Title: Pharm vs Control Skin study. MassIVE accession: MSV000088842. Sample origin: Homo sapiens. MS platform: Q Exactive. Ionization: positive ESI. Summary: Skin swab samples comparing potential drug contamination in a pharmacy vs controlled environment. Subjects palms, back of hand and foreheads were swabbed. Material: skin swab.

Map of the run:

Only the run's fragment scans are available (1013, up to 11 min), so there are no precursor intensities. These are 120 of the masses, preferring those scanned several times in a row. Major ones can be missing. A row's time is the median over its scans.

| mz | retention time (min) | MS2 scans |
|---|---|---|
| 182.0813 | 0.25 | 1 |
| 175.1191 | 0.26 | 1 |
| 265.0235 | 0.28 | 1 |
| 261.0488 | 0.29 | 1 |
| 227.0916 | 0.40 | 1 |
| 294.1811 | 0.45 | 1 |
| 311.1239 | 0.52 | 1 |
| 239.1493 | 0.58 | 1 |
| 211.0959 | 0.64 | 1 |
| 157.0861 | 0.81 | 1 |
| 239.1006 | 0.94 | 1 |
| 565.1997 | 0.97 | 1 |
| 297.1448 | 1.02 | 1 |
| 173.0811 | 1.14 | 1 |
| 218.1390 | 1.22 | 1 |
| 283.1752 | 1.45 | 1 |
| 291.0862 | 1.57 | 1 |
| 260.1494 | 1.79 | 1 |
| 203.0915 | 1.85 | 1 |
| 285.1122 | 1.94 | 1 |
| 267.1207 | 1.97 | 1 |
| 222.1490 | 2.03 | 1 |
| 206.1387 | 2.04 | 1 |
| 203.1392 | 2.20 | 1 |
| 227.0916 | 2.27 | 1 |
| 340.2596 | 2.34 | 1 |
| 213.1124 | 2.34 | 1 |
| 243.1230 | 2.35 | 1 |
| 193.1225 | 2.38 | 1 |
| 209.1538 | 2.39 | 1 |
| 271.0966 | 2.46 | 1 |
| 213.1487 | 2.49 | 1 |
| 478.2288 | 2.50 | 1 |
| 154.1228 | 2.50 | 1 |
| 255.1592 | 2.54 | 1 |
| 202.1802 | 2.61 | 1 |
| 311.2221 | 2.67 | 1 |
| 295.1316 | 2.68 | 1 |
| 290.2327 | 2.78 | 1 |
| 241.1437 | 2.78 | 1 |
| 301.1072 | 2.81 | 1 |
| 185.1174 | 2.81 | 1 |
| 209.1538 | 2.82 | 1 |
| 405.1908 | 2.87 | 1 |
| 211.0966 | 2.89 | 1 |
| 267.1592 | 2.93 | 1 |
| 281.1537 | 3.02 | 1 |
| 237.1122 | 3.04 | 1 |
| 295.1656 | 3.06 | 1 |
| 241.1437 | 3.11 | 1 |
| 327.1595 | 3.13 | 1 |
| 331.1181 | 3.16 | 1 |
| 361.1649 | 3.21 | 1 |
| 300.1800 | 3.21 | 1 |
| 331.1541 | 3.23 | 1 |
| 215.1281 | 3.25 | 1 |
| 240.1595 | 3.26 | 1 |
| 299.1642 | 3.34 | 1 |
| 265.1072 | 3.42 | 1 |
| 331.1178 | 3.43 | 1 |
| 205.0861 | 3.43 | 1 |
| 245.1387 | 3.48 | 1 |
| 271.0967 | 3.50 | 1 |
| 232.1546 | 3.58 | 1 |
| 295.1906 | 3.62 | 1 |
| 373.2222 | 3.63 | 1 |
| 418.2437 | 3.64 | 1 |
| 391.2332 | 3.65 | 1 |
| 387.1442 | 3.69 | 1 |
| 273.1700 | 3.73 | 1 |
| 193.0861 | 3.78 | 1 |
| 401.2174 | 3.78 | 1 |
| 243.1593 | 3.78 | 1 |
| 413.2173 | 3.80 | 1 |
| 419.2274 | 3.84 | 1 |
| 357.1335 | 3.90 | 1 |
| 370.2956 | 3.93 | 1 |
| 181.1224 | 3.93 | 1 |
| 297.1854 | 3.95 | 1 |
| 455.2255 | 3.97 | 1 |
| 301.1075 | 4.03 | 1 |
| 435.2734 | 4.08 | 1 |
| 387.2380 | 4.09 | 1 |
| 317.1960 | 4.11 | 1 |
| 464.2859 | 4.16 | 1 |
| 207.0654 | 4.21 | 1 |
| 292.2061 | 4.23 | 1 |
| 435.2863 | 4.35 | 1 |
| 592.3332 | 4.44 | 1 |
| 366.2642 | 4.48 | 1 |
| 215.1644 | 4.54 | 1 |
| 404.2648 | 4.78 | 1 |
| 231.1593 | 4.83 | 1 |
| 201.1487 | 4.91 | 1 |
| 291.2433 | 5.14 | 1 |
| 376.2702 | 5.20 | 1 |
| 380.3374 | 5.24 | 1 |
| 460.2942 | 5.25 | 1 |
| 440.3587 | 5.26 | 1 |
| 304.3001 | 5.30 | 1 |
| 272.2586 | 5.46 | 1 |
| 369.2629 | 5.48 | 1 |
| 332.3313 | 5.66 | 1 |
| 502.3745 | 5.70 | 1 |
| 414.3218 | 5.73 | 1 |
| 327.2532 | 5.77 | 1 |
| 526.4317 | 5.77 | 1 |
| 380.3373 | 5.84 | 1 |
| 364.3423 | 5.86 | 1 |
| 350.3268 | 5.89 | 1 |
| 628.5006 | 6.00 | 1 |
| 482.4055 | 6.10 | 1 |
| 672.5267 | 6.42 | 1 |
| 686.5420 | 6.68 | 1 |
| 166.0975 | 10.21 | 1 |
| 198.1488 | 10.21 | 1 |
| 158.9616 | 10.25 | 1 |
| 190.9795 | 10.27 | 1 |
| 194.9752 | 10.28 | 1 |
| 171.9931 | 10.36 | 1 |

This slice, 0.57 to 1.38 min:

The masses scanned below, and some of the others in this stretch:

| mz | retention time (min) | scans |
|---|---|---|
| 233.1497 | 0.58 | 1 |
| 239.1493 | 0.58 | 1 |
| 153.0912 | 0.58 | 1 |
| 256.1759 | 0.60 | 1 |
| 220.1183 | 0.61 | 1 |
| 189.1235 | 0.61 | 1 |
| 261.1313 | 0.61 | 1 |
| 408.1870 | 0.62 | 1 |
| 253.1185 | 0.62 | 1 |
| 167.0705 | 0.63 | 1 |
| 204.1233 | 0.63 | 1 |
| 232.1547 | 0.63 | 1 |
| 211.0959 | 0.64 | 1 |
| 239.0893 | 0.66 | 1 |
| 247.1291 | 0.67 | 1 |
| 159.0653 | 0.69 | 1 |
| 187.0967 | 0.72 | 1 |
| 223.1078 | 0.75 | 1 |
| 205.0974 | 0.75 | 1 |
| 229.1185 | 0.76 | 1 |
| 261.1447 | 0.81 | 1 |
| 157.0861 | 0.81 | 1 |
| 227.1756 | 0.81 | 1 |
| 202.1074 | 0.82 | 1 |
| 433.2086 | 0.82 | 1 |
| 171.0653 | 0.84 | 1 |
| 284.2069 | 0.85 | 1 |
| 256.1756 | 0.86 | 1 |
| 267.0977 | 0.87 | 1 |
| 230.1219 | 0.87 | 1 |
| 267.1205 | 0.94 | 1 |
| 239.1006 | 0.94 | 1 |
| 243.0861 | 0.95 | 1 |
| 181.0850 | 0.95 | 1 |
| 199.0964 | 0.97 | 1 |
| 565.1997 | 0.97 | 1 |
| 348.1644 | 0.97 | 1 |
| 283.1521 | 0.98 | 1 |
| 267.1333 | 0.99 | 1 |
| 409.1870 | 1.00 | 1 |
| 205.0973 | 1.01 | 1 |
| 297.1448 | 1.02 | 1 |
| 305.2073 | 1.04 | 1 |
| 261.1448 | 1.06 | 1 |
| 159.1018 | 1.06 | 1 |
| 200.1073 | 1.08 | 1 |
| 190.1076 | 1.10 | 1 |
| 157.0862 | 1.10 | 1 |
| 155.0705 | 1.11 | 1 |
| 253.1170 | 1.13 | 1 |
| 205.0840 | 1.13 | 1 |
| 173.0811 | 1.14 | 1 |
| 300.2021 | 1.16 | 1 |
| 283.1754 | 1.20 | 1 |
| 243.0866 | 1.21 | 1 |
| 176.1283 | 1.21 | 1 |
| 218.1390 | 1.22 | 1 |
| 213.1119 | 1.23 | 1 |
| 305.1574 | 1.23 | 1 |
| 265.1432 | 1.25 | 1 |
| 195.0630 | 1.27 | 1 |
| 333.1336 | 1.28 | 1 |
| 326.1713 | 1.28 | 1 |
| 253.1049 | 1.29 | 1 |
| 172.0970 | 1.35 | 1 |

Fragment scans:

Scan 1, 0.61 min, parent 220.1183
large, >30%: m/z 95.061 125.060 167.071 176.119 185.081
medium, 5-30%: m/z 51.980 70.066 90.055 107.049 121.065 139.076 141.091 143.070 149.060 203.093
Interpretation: Ion C9H18NO5+, likely [M+NH4]+ of C9H14O5; structure open. Estimated probability 0.98.
Assigned peaks: 203.093 C9H15O5+ (NH3 lost); 185.081 C9H13O4+ (H2O + NH3 lost); 167.071 C9H11O3+ (2 H2O + NH3 lost); 149.060 C9H9O2+; 143.070 C7H11O3+ (C2H7NO2 lost); 141.091 C8H13O2+ (CH5NO3 lost); 139.076 C8H11O2+; 125.060 C7H9O2+; 121.065 C8H9O+; 107.049 C7H7O+
Chance of each structure for C9H14O5 [M+NH4]+: O=C(O)CCC1CCC(CC(=O)O)O1 (in silico) (0.12); none of these (0.88)

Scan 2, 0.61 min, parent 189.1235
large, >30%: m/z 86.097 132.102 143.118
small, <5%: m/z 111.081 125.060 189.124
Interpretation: Ion C8H17N2O3+, likely [M+H]+ of C8H16N2O3; structure open. Estimated probability 0.97. Class: Carboxylic acids and derivatives.
Assigned peaks: 189.124 C8H17N2O3+ precursor; 143.118 C7H15N2O+ (CH2O2 lost); 132.102 C6H14NO2+ (C2H3NO lost); 86.097 C5H12N+ (C3H5NO3 lost)
Chance of each structure for C8H16N2O3 [M+H]+: Gly-Ile, CCC(C)C(NC(=O)CN)C(=O)O (0.15); Gly-Leu, CC(C)CC(NC(=O)CN)C(=O)O (0.12); none of these (0.73)

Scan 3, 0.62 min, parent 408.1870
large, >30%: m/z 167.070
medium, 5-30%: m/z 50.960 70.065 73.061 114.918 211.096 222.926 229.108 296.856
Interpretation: Ion C17H30NO10+, likely [M+NH4]+ of C17H26O10; structure open. Estimated probability 0.95.
Assigned peaks: 229.108 C11H17O5+ (C6H13NO5 lost); 211.096 C11H15O4+ (C6H15NO6 lost); 167.070 C9H11O3+
Chance of each structure for C17H26O10 [M+NH4]+: COc1cc(CC(O)CO)cc(OC)c1OC1OC(CO)C(O)C(O)C1O (0.52); Todatriol glucoside, COc1cc(CC(O)COC2OC(CO)C(O)C(O)C2O)cc(O)c1OC (0.10); COc1cc(CC(O)COC2OC(CO)C(O)C(O)C2O)cc(OC)c1O (0.06); none of these (0.32)

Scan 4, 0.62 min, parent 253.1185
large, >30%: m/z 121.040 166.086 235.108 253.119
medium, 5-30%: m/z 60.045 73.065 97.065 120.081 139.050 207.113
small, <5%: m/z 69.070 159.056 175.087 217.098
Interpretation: Ion C12H17N2O4+, likely [M+H]+ of C12H16N2O4; structure open. Estimated probability 0.75.
Assigned peaks: 253.119 C12H17N2O4+ precursor; 235.108 C12H15N2O3+ (H2O lost); 207.113 C11H15N2O2+ (CH2O2 lost); 166.086 C9H12NO2+ (C3H5NO2 lost); 139.050 C6H7N2O2+ (C6H10O2 lost); 121.040 C6H5N2O+ (C6H12O3 lost); 120.081 C8H10N+ (C4H7NO4 lost); 97.065 C6H9O+ (C6H8N2O3 lost); 73.065 C4H9O+ (C8H8N2O3 lost); 69.070 C5H9+ (C7H8N2O4 lost); 60.045 C2H6NO+ (C10H11NO3 lost)

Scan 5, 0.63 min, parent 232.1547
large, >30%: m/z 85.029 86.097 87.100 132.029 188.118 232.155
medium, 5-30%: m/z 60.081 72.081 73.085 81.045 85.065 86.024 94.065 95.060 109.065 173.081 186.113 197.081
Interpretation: [M+H]+ of CAR 4:0, C11H21NO4 (rule-based lipid annotation).
Assigned peaks: 232.155 C11H22NO4+ precursor; 186.113 C9H16NO3+ (C2H6O lost); 173.081 C8H13O4+ (C3H9N lost); 132.029 C4H6NO4+ (C7H16 lost); 109.065 C7H9O+; 94.065 C6H8N+; 86.097 C5H12N+ (C6H10O4 lost); 86.024 C3H4NO2+ (C8H18O2 lost); 85.065 C5H9O+ (C6H13NO3 lost); 85.029 C4H5O2+ (C7H17NO2 lost); 72.081 C4H10N+ (C7H12O4 lost); 60.081 C3H10N+ (C8H12O4 lost)

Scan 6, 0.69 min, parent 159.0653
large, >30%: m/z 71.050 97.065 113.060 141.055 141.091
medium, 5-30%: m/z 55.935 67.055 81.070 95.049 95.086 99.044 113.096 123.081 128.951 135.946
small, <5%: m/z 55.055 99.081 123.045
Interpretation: Ion C7H11O4+, likely [M+H]+ of C7H10O4; structure open. Estimated probability 0.88.
Assigned peaks: 141.055 C7H9O3+ (H2O lost); 123.045 C7H7O2+ (2 H2O lost); 113.060 C6H9O2+ (CH2O2 lost); 99.044 C5H7O2+ (C2H4O2 lost); 97.065 C6H9O+ (CH2O3 lost); 95.049 C6H7O+ (CH2O2 + H2O lost); 81.070 C6H9+ (CH2O4 lost); 71.050 C4H7O+ (C3H4O3 lost); 67.055 C5H7+ (C2H4O4 lost)

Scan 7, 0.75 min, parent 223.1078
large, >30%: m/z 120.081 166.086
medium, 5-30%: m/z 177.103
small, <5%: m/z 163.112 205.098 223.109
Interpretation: [M+H]+ of C11H14N2O3: Glycyl-phenylalanine, NCC(=O)NC(Cc1ccccc1)C(=O)O, or an isomer much like it. Estimated probability 0.93. Class: Carboxylic acids and derivatives.
Assigned peaks: 223.109 C11H15N2O3+ precursor; 205.098 C11H13N2O2+ (H2O lost); 177.103 C10H13N2O+ (CH2O2 lost); 166.086 C9H12NO2+ (C2H3NO lost); 120.081 C8H10N+ (C3H5NO3 lost)

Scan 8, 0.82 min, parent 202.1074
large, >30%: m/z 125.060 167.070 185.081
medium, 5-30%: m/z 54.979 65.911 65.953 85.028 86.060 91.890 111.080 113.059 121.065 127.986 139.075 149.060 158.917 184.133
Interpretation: The ion is C9H16NO4+. Estimated probability 1.00.
Assigned peaks: 185.081 C9H13O4+ (NH3 lost); 167.070 C9H11O3+ (H2O + NH3 lost); 149.060 C9H9O2+ (2 H2O + NH3 lost); 139.075 C8H11O2+ (CH5NO2 lost); 125.060 C7H9O2+ (C2H7NO2 lost); 121.065 C8H9O+; 113.059 C6H9O2+ (C3H7NO2 lost); 111.080 C7H11O+ (C2H5NO3 lost); 85.028 C4H5O2+ (C5H11NO2 lost)

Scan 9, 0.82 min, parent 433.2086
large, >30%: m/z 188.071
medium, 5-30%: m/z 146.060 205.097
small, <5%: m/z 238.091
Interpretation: Ion C21H29N4O6+, likely [M+H]+ of C21H28N4O6; structure open. Estimated probability 0.96.
Assigned peaks: 205.097 C11H13N2O2+; 188.071 C11H10NO2+; 146.060 C9H8NO+

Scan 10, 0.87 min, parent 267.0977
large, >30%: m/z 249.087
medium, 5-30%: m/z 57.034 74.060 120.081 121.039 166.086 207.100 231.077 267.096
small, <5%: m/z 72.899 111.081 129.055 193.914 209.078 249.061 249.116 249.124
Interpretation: The ion is C12H15N2O5+. Estimated probability 0.99.
Assigned peaks: 267.096 C12H15N2O5+ precursor; 249.087 C12H13N2O4+ (H2O lost); 231.077 C12H11N2O3+ (2 H2O lost); 166.086 C9H12NO2+ (C3H3NO3 lost); 121.039 C6H5N2O+ (C6H10O4 lost); 120.081 C8H10N+ (C4H5NO5 lost); 74.060 C3H8NO+ (C9H7NO4 lost); 57.034 C3H5O+

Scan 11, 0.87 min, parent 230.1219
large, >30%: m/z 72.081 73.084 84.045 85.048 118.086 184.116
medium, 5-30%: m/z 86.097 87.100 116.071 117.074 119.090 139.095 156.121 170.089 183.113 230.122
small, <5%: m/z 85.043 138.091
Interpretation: Ion formula probably C11H20NO2S+. Estimated probability 0.77.
Assigned peaks: 230.122 C11H20NO2S+ precursor; 184.116 C10H18NS+ (CH2O2 lost); 138.091 C8H12NO+ (C3H8OS lost); 119.090 C6H15S+ (C5H5NO2 lost); 118.086 C5H12NO2+ (C6H8S lost); 117.074 C6H13S+ (C5H7NO2 lost); 116.071 C5H10NO2+ (C6H10S lost); 86.097 C5H12N+ (C6H8O2S lost); 84.045 C4H6NO+ (C7H14OS lost); 72.081 C4H10N+ (C7H10O2S lost)

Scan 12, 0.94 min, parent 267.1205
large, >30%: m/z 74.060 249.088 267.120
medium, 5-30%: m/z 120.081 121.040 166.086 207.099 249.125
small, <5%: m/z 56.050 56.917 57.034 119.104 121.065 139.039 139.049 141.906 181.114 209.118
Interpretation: Neutral losses: C2H4O2 to 207.099. Low-mass fragments fit 120.081 C8H10N+, 74.060 C3H8NO+. Formula: undetermined. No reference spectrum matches.

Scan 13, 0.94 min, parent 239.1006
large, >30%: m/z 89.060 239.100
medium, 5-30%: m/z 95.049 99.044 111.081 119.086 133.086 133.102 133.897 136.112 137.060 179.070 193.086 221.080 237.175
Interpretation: Ion C9H16N2NaO4+, likely [M+Na]+ of C9H16N2O4; structure open. Estimated probability 0.73.
Assigned peaks: 239.100 C9H16N2NaO4+ precursor; 137.060 C8H9O2+; 133.086 C6H13O3+ (C3H3N2NaO lost); 119.086 C9H11+; 111.081 C7H11O+ (C2H5N2NaO3 lost); 99.044 C5H7O2+ (C4H9N2NaO2 lost); 95.049 C6H7O+ (C3H9N2NaO3 lost); 89.060 C4H9O2+ (C5H7N2NaO2 lost)

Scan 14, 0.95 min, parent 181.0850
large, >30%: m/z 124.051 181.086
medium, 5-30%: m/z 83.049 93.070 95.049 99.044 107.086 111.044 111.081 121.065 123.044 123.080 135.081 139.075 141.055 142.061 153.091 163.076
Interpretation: Ion formula probably C10H13O3+. Estimated probability 0.85.
Assigned peaks: 181.086 C10H13O3+ precursor; 163.076 C10H11O2+ (H2O lost); 153.091 C9H13O2+ (CO lost); 141.055 C7H9O3+ (C3H4 lost); 139.075 C8H11O2+ (C2H2O lost); 135.081 C9H11O+ (CH2O2 lost); 123.080 C8H11O+ (C2H2O2 lost); 123.044 C7H7O2+ (C3H6O lost); 121.065 C8H9O+ (C2H4O2 lost); 111.081 C7H11O+ (C3H2O2 lost); 111.044 C6H7O2+ (C4H6O lost); 107.086 C8H11+ (C2H2O3 lost); 99.044 C5H7O2+ (C5H6O lost); 95.049 C6H7O+ (C4H6O2 lost); 93.070 C7H9+ (C3H4O3 lost); 83.049 C5H7O+ (C5H6O2 lost)

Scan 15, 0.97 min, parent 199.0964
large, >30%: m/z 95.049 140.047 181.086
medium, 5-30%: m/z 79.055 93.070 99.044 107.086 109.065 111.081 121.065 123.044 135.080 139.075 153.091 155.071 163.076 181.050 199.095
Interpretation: Ion C10H15O4+, likely [M+H]+ of C10H14O4; structure open. A better scan would help confirm this. Estimated probability 0.78.
Assigned peaks: 199.095 C10H15O4+ precursor; 181.086 C10H13O3+ (H2O lost); 163.076 C10H11O2+ (2 H2O lost); 155.071 C8H11O3+ (C2H4O lost); 153.091 C9H13O2+ (CH2O2 lost); 140.047 C7H8O3+•; 139.075 C8H11O2+ (C2H4O2 lost); 135.080 C9H11O+ (CH2O2 + H2O lost); 123.044 C7H7O2+ (C3H8O2 lost); 121.065 C8H9O+ (C2H6O3 lost); 111.081 C7H11O+ (C3H4O3 lost); 109.065 C7H9O+ (C3H6O3 lost); 107.086 C8H11+ (C2H4O4 lost); 99.044 C5H7O2+ (C5H8O2 lost); 95.049 C6H7O+ (C4H8O3 lost); 93.070 C7H9+ (C3H6O4 lost); 79.055 C6H7+ (C4H8O4 lost)

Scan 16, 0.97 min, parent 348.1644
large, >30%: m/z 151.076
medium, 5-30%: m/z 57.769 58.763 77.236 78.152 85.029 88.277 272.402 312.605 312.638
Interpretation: Ion formula probably C15H26NO8+. A better scan would help confirm this. Estimated probability 0.83.
Assigned peaks: 151.076 C9H11O2+ (C6H15NO6 lost); 85.029 C4H5O2+
Chance of each structure for C15H22O8 [M+NH4]+: 1-(p-Hydroxyphenyl)propylene glycol 4'-glucoside, CC(O)C(O)c1ccc(OC2OC(CO)C(O)C(O)C2O)cc1 (0.11); none of these (0.89)

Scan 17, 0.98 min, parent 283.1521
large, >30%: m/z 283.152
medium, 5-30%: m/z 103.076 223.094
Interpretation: Ion formula probably C13H24NaO5+. A better scan would help confirm this. Estimated probability 0.85.
Assigned peaks: 283.152 C13H24NaO5+ precursor; 223.094 C10H16NaO4+ (C3H8O lost)

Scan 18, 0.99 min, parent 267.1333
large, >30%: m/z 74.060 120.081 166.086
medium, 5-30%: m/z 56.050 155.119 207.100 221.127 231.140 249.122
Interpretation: Neutral formula C13H18N2O4 ([M+H]+); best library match H-Thr-Phe-OH, SMILES CC(O)C(N)C(=O)NC(Cc1ccccc1)C(=O)O.
Assigned peaks: 166.086 C9H12NO2+ (C4H7NO2 lost); 120.081 C8H10N+ phenylalanine immonium; 74.060 C3H8NO+ (C10H11NO3 lost); 56.050 C3H6N+

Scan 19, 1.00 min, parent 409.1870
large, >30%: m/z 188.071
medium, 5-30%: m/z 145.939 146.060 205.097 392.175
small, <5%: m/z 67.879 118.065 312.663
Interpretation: The ion is C22H25N4O4+. Estimated probability 0.99. Class: Indoles and derivatives.
Assigned peaks: 205.097 C11H13N2O2+; 188.071 C11H10NO2+; 146.060 C9H8NO+

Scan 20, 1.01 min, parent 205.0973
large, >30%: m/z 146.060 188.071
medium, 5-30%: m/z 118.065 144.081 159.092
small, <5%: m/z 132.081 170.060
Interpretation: C11H12N2O2, seen as [M+H]+. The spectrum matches Tryptophan, NC(Cc1c[nH]c2ccccc12)C(=O)O (MSI level 2). The isomer O=C(O)CNCc1c[nH]c2ccccc12 fits about as well. Belongs to Organoheterocyclic compounds > Indoles and derivatives.
Assigned peaks: 188.071 C11H10NO2+ (NH3 lost); 170.060 C11H8NO+ (H2O + NH3 lost); 159.092 C10H11N2+ (CH2O2 lost); 146.060 C9H8NO+ (C2H5NO lost); 144.081 C10H10N+ (CH3NO2 lost); 132.081 C9H10N+ (C2H3NO2 lost); 118.065 C8H8N+ (C3H5NO2 lost)

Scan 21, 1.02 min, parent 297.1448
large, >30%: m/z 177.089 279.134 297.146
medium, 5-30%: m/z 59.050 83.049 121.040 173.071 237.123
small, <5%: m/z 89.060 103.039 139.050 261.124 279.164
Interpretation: Ion formula probably C14H21N2O5+. The call may need more than this one scan. Estimated probability 0.59.
Assigned peaks: 297.146 C14H21N2O5+ precursor; 279.134 C14H19N2O4+ (H2O lost); 261.124 C14H17N2O3+ (2 H2O lost); 237.123 C12H17N2O3+ (C2H4O2 lost); 121.040 C6H5N2O+ (C8H16O4 lost); 83.049 C5H7O+; 59.050 C3H7O+

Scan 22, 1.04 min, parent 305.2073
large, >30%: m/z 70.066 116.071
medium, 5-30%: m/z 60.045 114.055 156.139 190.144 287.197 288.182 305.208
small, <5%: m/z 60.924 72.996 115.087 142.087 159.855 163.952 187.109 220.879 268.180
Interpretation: Ion C14H29N2O5+, likely [M+H]+ of C14H28N2O5; structure open. Estimated probability 0.94. Class: Carboxylic acids and derivatives.
Assigned peaks: 305.208 C14H29N2O5+ precursor; 288.182 C14H26NO5+ (NH3 lost); 287.197 C14H27N2O4+ (H2O lost); 190.144 C9H20NO3+ (C5H9NO2 lost); 187.109 C8H15N2O3+ (C6H14O2 lost); 156.139 C9H18NO+ (C5H11NO4 lost); 116.071 C5H10NO2+ (C9H19NO3 lost); 115.087 C5H11N2O+ (C9H18O4 lost); 114.055 C5H8NO2+ (C9H21NO3 lost); 70.066 C4H8N+; 60.045 C2H6NO+
Chance of each structure for C14H28N2O5 [M+H]+: CC(O)CCCCC(O)CC(=O)NC(CCCN)C(=O)O (in silico) (0.08); NCCCC(NC(=O)CC(O)CCCCCCO)C(=O)O (in silico) (0.08); CCCCCC(O)C(O)CC(=O)NC(CCCN)C(=O)O (in silico) (0.03); none of these (0.81)

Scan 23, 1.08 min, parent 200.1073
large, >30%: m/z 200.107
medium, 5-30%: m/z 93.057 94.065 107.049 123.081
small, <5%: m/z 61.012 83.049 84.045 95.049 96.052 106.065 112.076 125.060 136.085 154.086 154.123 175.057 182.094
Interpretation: Ion C13H14NO+, likely [M+H]+ of C13H13NO; structure open. Estimated probability 0.95.
Assigned peaks: 200.107 C13H14NO+ precursor; 123.081 C8H11O+ (C5H3N lost); 107.049 C7H7O+ (C6H7N lost); 106.065 C7H8N+ (C6H6O lost); 95.049 C6H7O+ (C7H7N lost); 94.065 C6H8N+ (C7H6O lost); 93.057 C6H7N+•; 84.045 C4H6NO+ (C9H8 lost)

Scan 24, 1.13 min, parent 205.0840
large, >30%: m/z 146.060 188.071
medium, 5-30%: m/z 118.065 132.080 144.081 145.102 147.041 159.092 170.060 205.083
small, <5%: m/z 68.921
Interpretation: Ion formula probably C10H14NaO3+. This ion alone may not settle the call. Much of the strong signal is not assigned to this ion.

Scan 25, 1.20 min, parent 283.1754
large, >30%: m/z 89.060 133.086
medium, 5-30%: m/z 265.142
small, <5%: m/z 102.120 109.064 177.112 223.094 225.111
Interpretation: [M+H]+ of C12H26O7, probably Hexaethylene glycol, OCCOCCOCCOCCOCCOCCO. Estimated probability 0.82. Class: Organooxygen compounds.
Assigned peaks: 177.112 C8H17O4+ (C4H10O3 lost); 133.086 C6H13O3+ (C6H14O4 lost); 89.060 C4H9O2+ (C8H18O5 lost)
Chance of each structure for C12H26O7 [M+H]+: Hexaethylene glycol, OCCOCCOCCOCCOCCOCCO (0.82); none of these (0.18)

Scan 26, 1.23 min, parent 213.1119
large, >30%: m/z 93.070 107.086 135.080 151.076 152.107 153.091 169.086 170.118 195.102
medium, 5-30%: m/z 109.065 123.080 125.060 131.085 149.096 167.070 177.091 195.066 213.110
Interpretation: The ion is C11H17O4+. Estimated probability 0.99.
Assigned peaks: 213.110 C11H17O4+ precursor; 195.102 C11H15O3+ (H2O lost); 177.091 C11H13O2+ (2 H2O lost); 169.086 C9H13O3+ (C2H4O lost); 167.070 C9H11O3+ (C2H6O lost); 153.091 C9H13O2+ (C2H4O2 lost); 151.076 C9H11O2+ (C2H6O2 lost); 149.096 C10H13O+ (CH2O2 + H2O lost); 135.080 C9H11O+ (C2H6O3 lost); 131.085 C10H11+; 125.060 C7H9O2+ (C4H8O2 lost); 123.080 C8H11O+ (C3H6O3 lost); 109.065 C7H9O+ (C4H8O3 lost); 107.086 C8H11+ (C3H6O4 lost); 93.070 C7H9+ (C4H8O4 lost)

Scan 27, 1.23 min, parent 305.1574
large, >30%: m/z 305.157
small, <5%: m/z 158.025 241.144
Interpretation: Appears at about the same time as scan 25, and together they fit one molecule, C12H26O7, as [M+H]+ there and [M+Na]+ here. So this ion is probably C12H26NaO7+.

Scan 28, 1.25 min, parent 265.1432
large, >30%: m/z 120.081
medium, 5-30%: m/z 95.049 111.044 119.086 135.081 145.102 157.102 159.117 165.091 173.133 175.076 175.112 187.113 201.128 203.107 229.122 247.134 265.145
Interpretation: Neutral losses: H2O to 247.134, C6H10O4 to 119.086. Low-mass fragments fit 173.133 C13H17+, 165.091 C10H13O2+, 159.117 C12H15+, 145.102 C11H13+, 135.081 C9H11O+, 120.081 C8H10N+, 119.086 C9H11+, 111.044 C6H7O2+, 95.049 C6H7O+. Formula: undetermined. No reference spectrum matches.

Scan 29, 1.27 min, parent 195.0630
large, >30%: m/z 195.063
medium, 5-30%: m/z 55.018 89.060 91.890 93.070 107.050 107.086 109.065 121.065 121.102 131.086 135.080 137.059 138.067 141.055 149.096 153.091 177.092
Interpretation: Low-mass fragments fit 138.067 C6H8N3O+, 109.065 C7H9O+, 93.070 C7H9+, 89.060 C4H9O2+, 55.018 C3H3O+. Formula: undetermined. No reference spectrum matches.

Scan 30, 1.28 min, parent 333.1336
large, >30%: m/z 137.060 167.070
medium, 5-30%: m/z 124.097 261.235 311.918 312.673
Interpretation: Ion formula probably C18H21O6+. Estimated probability 0.89.
Assigned peaks: 167.070 C9H11O3+ (C9H10O3 lost); 137.060 C8H9O2+ (C10H12O4 lost)

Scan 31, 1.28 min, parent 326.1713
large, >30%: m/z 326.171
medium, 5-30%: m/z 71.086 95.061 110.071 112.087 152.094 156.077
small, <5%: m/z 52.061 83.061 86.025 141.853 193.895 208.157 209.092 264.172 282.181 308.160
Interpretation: Ion C15H24N3O5+, likely [M+H]+ of C15H23N3O5; structure open. Estimated probability 0.85. Class: Carboxylic acids and derivatives.
Assigned peaks: 326.171 C15H24N3O5+ precursor; 308.160 C15H22N3O4+ (H2O lost); 282.181 C14H24N3O3+ (CO2 lost); 209.092 C10H13N2O3+ (C5H11NO2 lost); 208.157 C12H20N2O+•; 156.077 C6H10N3O2+ (C9H14O3 lost); 152.094 C8H12N2O+•; 112.087 C5H10N3+; 110.071 C5H8N3+; 95.061 C5H7N2+; 83.061 C4H7N2+; 71.086 C5H11+
Chance of each structure for C15H23N3O5 [M+H]+: O=C(O)CCCCCCCC(=O)NC(Cc1cnc[nH]1)C(=O)O (in silico) (0.18); none of these (0.82)

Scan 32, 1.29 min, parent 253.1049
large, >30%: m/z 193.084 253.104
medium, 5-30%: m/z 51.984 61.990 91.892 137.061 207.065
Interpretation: Ion formula probably C11H18NaO5+. Estimated probability 0.69.
Assigned peaks: 253.104 C11H18NaO5+ precursor; 193.084 C9H14NaO3+ (C2H4O2 lost); 137.061 C8H9O2+

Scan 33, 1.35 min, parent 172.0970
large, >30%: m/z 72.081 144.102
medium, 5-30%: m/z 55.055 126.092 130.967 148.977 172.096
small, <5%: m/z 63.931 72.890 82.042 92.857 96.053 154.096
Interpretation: The ion is C8H14NO3+. Estimated probability 1.00.
Assigned peaks: 172.096 C8H14NO3+ precursor; 144.102 C7H14NO2+ (CO lost); 126.092 C7H12NO+ (CH2O2 lost); 72.081 C4H10N+ (C4H4O3 lost); 55.055 C4H7+ (C4H7NO3 lost)

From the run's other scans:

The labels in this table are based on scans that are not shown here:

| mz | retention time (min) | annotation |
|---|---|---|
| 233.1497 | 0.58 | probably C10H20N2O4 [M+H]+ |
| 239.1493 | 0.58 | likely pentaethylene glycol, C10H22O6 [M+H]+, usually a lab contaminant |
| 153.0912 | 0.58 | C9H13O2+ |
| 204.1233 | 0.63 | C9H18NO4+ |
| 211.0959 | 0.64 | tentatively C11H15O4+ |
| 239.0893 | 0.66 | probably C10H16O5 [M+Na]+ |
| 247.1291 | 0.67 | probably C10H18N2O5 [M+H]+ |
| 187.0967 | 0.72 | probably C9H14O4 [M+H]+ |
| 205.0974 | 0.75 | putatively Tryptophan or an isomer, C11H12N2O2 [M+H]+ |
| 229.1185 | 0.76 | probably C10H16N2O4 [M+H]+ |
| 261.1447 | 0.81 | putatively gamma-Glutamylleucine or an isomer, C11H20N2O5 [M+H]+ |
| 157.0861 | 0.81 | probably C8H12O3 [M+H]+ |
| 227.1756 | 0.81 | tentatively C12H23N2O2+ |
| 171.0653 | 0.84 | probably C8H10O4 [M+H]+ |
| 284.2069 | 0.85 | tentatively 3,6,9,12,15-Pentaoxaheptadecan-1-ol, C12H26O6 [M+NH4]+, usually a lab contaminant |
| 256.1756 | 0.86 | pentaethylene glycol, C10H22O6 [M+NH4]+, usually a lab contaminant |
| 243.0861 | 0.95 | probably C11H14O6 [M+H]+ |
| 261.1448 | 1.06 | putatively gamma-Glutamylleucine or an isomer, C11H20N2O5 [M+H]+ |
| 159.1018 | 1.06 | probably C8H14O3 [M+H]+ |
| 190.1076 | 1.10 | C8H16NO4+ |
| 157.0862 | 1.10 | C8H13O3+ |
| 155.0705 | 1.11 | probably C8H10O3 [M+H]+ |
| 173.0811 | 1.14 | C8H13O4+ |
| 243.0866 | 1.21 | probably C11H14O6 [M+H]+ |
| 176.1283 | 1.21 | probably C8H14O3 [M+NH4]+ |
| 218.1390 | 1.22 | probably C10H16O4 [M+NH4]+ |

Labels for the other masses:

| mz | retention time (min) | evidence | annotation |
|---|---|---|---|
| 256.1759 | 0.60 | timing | probably [M+NH4]+ of the molecule that gives 239.1493 (likely pentaethylene glycol), usually a lab contaminant |
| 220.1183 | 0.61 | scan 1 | probably C9H14O5 [M+NH4]+ |
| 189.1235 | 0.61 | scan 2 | probably C8H16N2O3 [M+H]+ |
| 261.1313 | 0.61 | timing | probably [M+Na]+ of the molecule that gives 239.1493 (likely pentaethylene glycol), usually a lab contaminant |
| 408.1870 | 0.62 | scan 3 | probably C17H26O10 [M+NH4]+ |
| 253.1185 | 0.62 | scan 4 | probably C12H16N2O4 [M+H]+ |
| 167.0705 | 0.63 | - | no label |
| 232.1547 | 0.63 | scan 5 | CAR 4:0, C11H21NO4 [M+H]+ |
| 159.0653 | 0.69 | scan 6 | probably C7H10O4 [M+H]+ |
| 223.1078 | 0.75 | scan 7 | Glycyl-phenylalanine or an isomer, C11H14N2O3 [M+H]+ |
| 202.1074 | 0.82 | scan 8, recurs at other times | C9H16NO4+ (perhaps background, or a peak's tail) |
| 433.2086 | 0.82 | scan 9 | probably C21H28N4O6 [M+H]+ |
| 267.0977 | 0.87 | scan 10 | C12H15N2O5+ |
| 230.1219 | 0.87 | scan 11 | tentatively C11H20NO2S+ |
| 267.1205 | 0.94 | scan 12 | no label |
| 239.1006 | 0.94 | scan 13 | probably C9H16N2O4 [M+Na]+ |
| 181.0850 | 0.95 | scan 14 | tentatively C10H13O3+ |
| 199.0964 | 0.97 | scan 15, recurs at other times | probably C10H14O4 [M+H]+ (perhaps background, or a peak's tail) |
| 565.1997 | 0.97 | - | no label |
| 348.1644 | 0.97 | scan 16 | tentatively C15H26NO8+ |
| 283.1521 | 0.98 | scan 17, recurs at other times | tentatively C13H24NaO5+ (perhaps background, or a peak's tail) |
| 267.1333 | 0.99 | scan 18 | putatively H-Thr-Phe-OH, C13H18N2O4 [M+H]+ |
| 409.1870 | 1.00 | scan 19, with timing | probably [2M+H]+ of the molecule that gives 205.0973 (putatively Tryptophan or an isomer) |
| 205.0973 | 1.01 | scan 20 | putatively Tryptophan or an isomer, C11H12N2O2 [M+H]+ |
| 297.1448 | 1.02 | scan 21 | tentatively C14H21N2O5+ |
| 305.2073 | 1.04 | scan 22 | probably C14H28N2O5 [M+H]+ |
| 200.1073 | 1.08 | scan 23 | probably C13H13NO [M+H]+ |
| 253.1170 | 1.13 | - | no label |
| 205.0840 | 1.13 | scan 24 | tentatively C10H14NaO3+ (the spectrum may be mixed) |
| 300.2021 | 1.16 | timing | probably [M+NH4]+ of the molecule that gives 283.1754 (likely Hexaethylene glycol), usually a lab contaminant |
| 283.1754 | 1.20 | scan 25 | likely Hexaethylene glycol, C12H26O7 [M+H]+, usually a lab contaminant |
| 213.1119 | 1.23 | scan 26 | C11H17O4+ |
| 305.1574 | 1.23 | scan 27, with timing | probably [M+Na]+ of the molecule that gives 283.1754 (likely Hexaethylene glycol), usually a lab contaminant |
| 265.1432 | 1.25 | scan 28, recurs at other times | no label (perhaps background, or a peak's tail) |
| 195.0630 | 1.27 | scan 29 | no label |
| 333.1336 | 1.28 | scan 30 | tentatively C18H21O6+ |
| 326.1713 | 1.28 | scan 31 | probably C15H23N3O5 [M+H]+ |
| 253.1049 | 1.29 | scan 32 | tentatively C11H18NaO5+ |
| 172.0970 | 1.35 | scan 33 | C8H14NO3+ |

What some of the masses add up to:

- At 0.58 min, 3 masses probably come from one molecule, likely pentaethylene glycol (C10H22O6), usually a lab contaminant: 239.1493 [M+H]+, 261.1313 [M+Na]+ and 256.1759 [M+NH4]+.
- At 1.01 min, 2 masses probably come from one molecule, putatively Tryptophan or an isomer (C11H12N2O2): 205.0973 [M+H]+ and 409.1870 [2M+H]+.
- At 1.20 min, 3 masses probably come from one molecule, likely Hexaethylene glycol (C12H26O7), usually a lab contaminant: 283.1754 [M+H]+, 305.1574 [M+Na]+ and 300.2021 [M+NH4]+.